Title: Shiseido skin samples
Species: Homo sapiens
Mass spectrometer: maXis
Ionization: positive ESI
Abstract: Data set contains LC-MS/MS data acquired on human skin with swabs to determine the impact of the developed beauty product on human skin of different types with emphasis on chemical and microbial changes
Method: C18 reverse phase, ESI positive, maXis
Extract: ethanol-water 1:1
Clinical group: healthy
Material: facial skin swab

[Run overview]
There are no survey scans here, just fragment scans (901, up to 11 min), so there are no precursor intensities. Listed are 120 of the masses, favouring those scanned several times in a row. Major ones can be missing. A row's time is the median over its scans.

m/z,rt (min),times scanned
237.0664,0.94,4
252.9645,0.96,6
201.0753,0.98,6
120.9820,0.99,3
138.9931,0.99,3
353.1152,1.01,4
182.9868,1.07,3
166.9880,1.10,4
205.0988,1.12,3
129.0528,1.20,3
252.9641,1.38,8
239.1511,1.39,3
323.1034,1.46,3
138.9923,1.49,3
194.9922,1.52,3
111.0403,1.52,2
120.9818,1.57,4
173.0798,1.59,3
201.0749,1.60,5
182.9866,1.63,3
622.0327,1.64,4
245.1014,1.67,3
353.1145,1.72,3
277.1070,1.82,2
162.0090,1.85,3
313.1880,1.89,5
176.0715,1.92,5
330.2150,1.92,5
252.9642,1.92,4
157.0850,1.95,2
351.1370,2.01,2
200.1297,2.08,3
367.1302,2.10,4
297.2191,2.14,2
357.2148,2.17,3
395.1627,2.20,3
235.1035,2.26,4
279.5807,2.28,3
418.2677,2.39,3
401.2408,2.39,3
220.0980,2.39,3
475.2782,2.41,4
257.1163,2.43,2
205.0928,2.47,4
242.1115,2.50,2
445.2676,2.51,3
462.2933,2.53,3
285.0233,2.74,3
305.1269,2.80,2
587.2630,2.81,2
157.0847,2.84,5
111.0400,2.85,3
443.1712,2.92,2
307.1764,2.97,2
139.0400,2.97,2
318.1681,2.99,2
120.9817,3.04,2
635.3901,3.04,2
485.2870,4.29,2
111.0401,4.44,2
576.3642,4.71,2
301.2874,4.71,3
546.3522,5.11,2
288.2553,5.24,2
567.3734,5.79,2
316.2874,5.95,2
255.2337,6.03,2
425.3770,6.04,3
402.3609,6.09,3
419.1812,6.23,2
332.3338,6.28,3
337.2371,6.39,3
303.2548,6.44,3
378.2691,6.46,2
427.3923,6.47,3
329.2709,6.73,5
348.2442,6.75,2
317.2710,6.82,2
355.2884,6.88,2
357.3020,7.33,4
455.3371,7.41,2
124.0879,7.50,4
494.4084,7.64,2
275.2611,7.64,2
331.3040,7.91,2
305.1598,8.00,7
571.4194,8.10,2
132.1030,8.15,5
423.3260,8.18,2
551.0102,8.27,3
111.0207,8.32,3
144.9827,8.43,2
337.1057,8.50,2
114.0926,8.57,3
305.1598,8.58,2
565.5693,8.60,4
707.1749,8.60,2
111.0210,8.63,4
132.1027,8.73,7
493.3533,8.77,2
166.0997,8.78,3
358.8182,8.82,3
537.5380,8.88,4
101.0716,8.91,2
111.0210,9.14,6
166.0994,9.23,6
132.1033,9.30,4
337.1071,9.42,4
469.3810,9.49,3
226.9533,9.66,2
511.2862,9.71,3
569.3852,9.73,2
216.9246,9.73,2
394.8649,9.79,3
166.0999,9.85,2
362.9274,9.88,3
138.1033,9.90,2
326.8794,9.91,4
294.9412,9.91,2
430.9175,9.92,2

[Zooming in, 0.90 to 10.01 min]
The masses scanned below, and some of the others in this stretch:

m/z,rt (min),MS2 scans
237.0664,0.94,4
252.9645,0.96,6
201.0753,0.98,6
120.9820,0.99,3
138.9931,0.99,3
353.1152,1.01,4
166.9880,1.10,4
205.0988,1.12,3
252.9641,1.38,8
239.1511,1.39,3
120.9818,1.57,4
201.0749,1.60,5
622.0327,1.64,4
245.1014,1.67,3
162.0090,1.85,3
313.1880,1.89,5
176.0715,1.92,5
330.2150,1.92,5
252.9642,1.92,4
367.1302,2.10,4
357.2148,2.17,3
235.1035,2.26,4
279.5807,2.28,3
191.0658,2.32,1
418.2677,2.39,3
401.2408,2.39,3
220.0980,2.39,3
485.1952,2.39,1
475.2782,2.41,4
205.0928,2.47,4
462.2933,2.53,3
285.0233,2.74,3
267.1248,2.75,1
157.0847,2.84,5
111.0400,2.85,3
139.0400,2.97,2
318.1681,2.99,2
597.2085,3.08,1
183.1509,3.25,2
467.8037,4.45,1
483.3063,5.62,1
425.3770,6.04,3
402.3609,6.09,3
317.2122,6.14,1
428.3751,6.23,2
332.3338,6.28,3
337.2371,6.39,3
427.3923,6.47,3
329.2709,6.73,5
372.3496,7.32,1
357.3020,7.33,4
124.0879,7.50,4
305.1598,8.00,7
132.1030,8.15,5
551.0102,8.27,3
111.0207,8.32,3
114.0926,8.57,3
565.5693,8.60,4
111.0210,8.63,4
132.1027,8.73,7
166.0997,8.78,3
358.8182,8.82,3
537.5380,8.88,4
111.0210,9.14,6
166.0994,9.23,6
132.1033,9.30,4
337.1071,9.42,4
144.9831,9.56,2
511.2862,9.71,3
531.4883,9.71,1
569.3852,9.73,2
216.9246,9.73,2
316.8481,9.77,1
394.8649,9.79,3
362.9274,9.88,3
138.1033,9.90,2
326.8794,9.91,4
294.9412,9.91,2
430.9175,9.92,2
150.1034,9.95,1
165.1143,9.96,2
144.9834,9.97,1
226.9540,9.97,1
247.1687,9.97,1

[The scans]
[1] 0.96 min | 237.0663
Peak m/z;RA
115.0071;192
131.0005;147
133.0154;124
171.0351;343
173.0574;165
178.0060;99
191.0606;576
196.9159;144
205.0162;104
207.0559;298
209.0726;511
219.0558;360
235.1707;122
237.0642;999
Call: Ion formula C14H9N2O2+; adduct and structure open. Confidence 0.93.
Fragment ions:
  191.0606 C13H7N2+ loss of CH2O2
  207.0559 C13H7N2O+ loss of CH2O
  209.0726 C13H9N2O+ loss of CO
  237.0642 C14H9N2O2+ precursor

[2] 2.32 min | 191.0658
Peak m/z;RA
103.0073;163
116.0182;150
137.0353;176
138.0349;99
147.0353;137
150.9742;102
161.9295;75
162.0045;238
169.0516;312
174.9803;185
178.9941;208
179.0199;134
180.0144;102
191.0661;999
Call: Neutral losses: 3 H2O to 137.0353. No formula scored well. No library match.

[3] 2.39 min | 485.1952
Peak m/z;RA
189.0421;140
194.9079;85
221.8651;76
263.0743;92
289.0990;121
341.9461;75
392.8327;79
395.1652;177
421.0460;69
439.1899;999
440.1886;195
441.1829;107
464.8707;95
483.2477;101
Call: Neutral losses: CH2O2 to 439.1899. Candidate ion formulas, none certain: C25H29N2O8+, score 0.26; C22H33N2O8S+, score 0.17; C18H33N2O13+, score 0.11. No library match.

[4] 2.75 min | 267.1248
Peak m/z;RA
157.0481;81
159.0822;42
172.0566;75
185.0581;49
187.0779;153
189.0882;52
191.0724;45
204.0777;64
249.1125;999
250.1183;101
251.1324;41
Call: C14H19O5+; most likely C14H18O5 as [M+H]+. No structure assigned. Confidence 0.92.
Fragment ions:
  157.0481 C7H9O4+ loss of C7H10O
  159.0822 C11H11O+ loss of C3H8O4
  185.0581 C12H9O2+
  191.0724 C11H11O3+ loss of C3H8O2
  249.1125 C14H17O4+ loss of H2O

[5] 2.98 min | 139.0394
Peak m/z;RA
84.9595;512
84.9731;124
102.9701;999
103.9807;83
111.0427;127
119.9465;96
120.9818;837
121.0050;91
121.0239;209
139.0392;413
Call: C7H7O3+; most likely C7H6O3 as [M+H]+. No structure assigned. Some main peaks are unassigned, so the spectrum may be mixed.

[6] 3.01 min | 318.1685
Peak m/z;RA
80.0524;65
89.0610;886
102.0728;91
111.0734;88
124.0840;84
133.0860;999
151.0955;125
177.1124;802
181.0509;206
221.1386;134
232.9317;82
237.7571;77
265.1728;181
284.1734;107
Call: Best ion formula, uncertain: C16H25NNaO4+. This ion alone may not settle the call. Confidence 0.71.
Fragment ions:
  151.0955 C6H15O4+ loss of C10H10NNa
  181.0509 C9H9O4+ loss of C7H16NNa

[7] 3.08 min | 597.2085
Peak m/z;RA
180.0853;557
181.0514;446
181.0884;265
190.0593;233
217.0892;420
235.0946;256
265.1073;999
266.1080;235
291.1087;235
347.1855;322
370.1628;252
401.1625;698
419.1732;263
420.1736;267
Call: No formula scored well. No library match.

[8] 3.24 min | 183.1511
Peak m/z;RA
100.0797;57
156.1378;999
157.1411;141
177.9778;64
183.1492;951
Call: C10H19N2O+; most likely C10H18N2O as [M+H]+. No structure assigned. Confidence 0.97.
Fragment ions:
  156.1378 C9H18NO+ loss of HCN
  183.1492 C10H19N2O+ precursor

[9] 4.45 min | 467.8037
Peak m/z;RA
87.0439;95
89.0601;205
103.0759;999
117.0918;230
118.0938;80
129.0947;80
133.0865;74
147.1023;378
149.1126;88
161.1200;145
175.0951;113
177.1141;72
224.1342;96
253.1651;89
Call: Fragments with one fitting formula: 89.0601 C4H9O2+, 87.0439 C4H7O2+. Often a marker: 89.0601 (polyethylene glycol unit); isomers are possible. No formula scored well. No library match.

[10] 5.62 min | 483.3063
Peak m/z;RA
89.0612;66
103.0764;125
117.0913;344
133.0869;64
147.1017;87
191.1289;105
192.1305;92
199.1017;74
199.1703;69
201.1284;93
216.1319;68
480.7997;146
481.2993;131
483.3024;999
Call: Fragments with one fitting formula: 89.0612 C4H9O2+. Often a marker: 89.0612 (polyethylene glycol unit); isomers are possible. No formula scored well. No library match.

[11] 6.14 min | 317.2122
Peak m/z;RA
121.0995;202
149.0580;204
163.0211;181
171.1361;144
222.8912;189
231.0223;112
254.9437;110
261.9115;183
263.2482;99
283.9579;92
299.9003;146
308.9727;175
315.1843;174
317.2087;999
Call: Ion formula C18H30NaO3+; adduct and structure open. This ion alone may not settle the call.

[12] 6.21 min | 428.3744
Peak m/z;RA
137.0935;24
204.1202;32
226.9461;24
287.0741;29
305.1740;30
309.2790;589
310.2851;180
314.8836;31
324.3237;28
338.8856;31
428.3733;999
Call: Ion formula C25H50NO4+; adduct and structure open. Confidence 0.91.
Fragment ions:
  309.2790 C20H37O2+ loss of C5H13NO2
  324.3237 C21H42NO+ loss of C4H8O3
  428.3733 C25H50NO4+ precursor

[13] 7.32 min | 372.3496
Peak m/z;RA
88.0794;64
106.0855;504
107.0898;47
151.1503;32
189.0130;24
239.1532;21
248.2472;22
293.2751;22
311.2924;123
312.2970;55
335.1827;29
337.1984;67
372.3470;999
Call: Best ion formula, uncertain: C22H46NO3+. A better scan would help confirm this. Confidence 0.77.
Fragment ions:
  106.0855 C4H12NO2+
  311.2924 C20H39O2+ loss of C2H7NO
  372.3470 C22H46NO3+ precursor

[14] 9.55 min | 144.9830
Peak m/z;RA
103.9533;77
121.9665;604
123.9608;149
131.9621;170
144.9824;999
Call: Best ion formula, uncertain: C5H2N2NaS+. A better scan would help confirm this.

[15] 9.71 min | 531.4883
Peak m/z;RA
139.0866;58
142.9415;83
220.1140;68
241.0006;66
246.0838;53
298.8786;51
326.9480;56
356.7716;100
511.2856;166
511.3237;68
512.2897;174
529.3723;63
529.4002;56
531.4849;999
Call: Ion formula C32H64N2NaO2+; adduct and structure open. This ion alone may not settle the call.

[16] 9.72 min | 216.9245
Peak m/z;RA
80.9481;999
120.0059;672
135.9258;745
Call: Probably not a sample metabolite as such: salt cluster ion, C2H2O4ClNa4+. A better scan would help confirm this. Confidence 0.95.

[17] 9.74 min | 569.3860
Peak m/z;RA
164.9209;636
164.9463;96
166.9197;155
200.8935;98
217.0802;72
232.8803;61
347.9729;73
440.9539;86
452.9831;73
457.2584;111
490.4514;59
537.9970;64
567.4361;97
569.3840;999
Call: Ion formula C33H54NaO6+; adduct and structure open. This ion alone may not settle the call.

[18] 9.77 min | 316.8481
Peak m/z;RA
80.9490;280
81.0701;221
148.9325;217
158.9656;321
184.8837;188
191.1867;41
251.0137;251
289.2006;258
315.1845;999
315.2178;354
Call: Reads as inorganic or metal-containing ion. A better scan would help confirm this. Confidence 0.72.

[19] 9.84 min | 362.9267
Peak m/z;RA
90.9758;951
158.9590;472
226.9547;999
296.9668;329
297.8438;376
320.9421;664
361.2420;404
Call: Reads as salt cluster ion. Confidence 0.80.

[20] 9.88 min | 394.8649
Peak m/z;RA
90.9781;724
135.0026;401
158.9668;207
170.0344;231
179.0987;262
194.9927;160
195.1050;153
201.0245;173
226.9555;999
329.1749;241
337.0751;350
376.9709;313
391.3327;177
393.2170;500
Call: Reads as inorganic or metal-containing ion. A better scan would help confirm this. Confidence 0.74.

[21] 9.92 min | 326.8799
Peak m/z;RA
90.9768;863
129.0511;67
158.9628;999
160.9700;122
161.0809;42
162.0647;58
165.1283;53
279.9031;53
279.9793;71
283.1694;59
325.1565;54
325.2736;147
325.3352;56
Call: Probably not a sample metabolite as such: salt cluster ion, C2H4O4Cl2F3Na3K+. A better scan would help confirm this. Confidence 0.93.

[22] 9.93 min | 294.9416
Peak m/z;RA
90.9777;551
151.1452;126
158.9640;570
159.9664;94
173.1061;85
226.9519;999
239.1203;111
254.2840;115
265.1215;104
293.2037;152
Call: Reads as salt cluster ion. Confidence 0.80.

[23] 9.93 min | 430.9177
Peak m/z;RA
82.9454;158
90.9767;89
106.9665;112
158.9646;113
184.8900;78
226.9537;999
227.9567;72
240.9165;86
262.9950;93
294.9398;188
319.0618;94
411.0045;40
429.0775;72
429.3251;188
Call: Reads as salt cluster ion. A better scan would help confirm this. Confidence 0.55.

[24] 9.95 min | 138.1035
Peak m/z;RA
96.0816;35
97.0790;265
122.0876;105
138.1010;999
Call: Best ion formula, uncertain: C7H12N3+. A better scan would help confirm this.

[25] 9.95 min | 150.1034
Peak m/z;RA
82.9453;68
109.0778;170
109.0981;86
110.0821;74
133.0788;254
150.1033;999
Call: Ion formula C8H12N3+; adduct and structure open. A better scan would help confirm this.

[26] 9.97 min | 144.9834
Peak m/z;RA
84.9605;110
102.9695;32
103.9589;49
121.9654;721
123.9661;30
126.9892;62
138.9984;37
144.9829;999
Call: Reads as inorganic or metal-containing ion. Confidence 0.80.

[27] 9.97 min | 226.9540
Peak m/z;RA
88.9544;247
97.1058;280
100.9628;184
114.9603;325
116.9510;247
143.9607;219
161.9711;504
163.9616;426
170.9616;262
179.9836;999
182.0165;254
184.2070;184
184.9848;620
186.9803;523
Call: Reads as salt cluster ion. A better scan would help confirm this. Confidence 0.52.

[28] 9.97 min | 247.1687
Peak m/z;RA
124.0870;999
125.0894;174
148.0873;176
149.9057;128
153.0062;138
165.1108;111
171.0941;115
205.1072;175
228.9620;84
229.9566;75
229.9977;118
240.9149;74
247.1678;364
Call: Best ion formula, uncertain: C12H19N6+. A better scan would help confirm this. Confidence 0.87.
Fragment ions:
  124.0870 C6H10N3+ loss of C6H9N3
  148.0873 C8H10N3+ loss of C4H9N3
  247.1678 C12H19N6+ precursor

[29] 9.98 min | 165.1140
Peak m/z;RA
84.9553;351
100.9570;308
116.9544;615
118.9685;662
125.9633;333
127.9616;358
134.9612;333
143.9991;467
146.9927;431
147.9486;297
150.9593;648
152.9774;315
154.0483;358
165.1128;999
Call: Best ion formula, uncertain: C8H13N4+. A better scan would help confirm this. Some main peaks are unassigned, so the spectrum may be mixed.

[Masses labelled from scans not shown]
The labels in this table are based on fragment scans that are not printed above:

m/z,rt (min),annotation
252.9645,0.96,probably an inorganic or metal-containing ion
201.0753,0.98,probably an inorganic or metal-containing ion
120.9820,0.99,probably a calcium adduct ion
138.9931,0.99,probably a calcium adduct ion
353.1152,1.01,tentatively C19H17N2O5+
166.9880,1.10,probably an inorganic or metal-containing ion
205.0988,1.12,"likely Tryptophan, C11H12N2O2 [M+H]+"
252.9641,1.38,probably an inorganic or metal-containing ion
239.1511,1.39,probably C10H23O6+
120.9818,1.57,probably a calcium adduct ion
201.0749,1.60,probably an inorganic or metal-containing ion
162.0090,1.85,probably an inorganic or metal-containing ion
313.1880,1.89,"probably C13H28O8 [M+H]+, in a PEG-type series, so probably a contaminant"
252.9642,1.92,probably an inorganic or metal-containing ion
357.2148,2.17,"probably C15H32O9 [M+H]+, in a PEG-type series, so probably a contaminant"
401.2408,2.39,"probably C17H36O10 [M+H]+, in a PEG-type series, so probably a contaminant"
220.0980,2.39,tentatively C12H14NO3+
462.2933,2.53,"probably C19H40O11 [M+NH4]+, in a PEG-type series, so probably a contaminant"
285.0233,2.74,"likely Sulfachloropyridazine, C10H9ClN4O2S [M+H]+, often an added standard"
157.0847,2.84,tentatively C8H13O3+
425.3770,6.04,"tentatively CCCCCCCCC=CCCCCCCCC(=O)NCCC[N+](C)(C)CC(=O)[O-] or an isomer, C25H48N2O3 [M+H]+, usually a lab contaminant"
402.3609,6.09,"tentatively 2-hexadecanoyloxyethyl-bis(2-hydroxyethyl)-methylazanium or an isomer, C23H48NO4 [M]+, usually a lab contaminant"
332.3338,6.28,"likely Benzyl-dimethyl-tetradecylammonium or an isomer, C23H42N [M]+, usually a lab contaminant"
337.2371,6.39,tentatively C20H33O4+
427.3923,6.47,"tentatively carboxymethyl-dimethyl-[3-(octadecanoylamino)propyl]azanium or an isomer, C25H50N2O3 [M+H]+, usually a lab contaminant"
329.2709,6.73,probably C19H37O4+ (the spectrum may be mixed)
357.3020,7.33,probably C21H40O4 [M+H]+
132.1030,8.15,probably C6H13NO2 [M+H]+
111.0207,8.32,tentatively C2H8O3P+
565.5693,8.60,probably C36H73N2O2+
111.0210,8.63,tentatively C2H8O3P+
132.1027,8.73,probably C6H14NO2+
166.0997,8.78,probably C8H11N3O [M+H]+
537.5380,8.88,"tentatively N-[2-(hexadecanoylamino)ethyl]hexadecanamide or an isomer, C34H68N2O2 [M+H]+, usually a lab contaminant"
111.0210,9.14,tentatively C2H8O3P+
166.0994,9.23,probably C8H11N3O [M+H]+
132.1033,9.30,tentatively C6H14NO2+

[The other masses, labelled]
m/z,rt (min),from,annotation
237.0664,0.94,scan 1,C14H9N2O2+
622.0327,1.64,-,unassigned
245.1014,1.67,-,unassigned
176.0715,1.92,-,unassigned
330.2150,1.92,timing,"probably [M+NH4]+ of the molecule that gives 313.1880 (C13H28O8), in a PEG-type series, so probably a contaminant"
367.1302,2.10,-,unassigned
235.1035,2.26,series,"likely an ethoxylated polymer, one of a series 44.026 Da apart in neutral mass"
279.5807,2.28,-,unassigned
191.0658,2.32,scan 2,unassigned
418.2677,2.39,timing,"probably [M+NH4]+ of the molecule that gives 401.2408 (C17H36O10), in a PEG-type series, so probably a contaminant"
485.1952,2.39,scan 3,unassigned
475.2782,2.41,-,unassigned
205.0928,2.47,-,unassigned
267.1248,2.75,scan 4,probably C14H18O5 [M+H]+
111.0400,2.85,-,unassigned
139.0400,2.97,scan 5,probably C7H6O3 [M+H]+ (the spectrum may be mixed)
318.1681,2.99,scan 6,tentatively C16H25NNaO4+
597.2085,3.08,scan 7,unassigned
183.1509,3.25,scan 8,probably C10H18N2O [M+H]+
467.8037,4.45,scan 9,unassigned
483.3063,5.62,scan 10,unassigned
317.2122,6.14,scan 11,probably C18H30NaO3+
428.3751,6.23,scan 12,C25H50NO4+
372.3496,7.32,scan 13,tentatively C22H46NO3+
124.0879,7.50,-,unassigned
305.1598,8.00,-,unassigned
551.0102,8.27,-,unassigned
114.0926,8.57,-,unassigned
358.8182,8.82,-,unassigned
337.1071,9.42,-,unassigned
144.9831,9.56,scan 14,tentatively C5H2N2NaS+
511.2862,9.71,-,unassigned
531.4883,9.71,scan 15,probably C32H64N2NaO2+
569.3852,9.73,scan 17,probably C33H54NaO6+
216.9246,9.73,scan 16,probably a salt cluster ion
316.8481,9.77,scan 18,probably an inorganic or metal-containing ion
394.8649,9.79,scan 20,probably an inorganic or metal-containing ion
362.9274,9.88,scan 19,probably a salt cluster ion
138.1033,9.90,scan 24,tentatively C7H12N3+
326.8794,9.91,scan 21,probably a salt cluster ion
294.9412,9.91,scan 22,probably a salt cluster ion
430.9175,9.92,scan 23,probably a salt cluster ion
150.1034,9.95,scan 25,probably C8H12N3+
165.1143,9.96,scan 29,tentatively C8H13N4+ (the spectrum may be mixed)
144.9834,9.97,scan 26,probably an inorganic or metal-containing ion
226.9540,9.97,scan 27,probably a salt cluster ion
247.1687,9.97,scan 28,tentatively C12H19N6+

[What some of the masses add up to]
- At 1.89 min, 2 masses probably come from one molecule, C13H28O8, in a PEG-type series, so probably a contaminant: 313.1880 [M+H]+ and 330.2150 [M+NH4]+.
- At 2.39 min, 2 masses probably come from one molecule, C17H36O10, in a PEG-type series, so probably a contaminant: 401.2408 [M+H]+ and 418.2677 [M+NH4]+.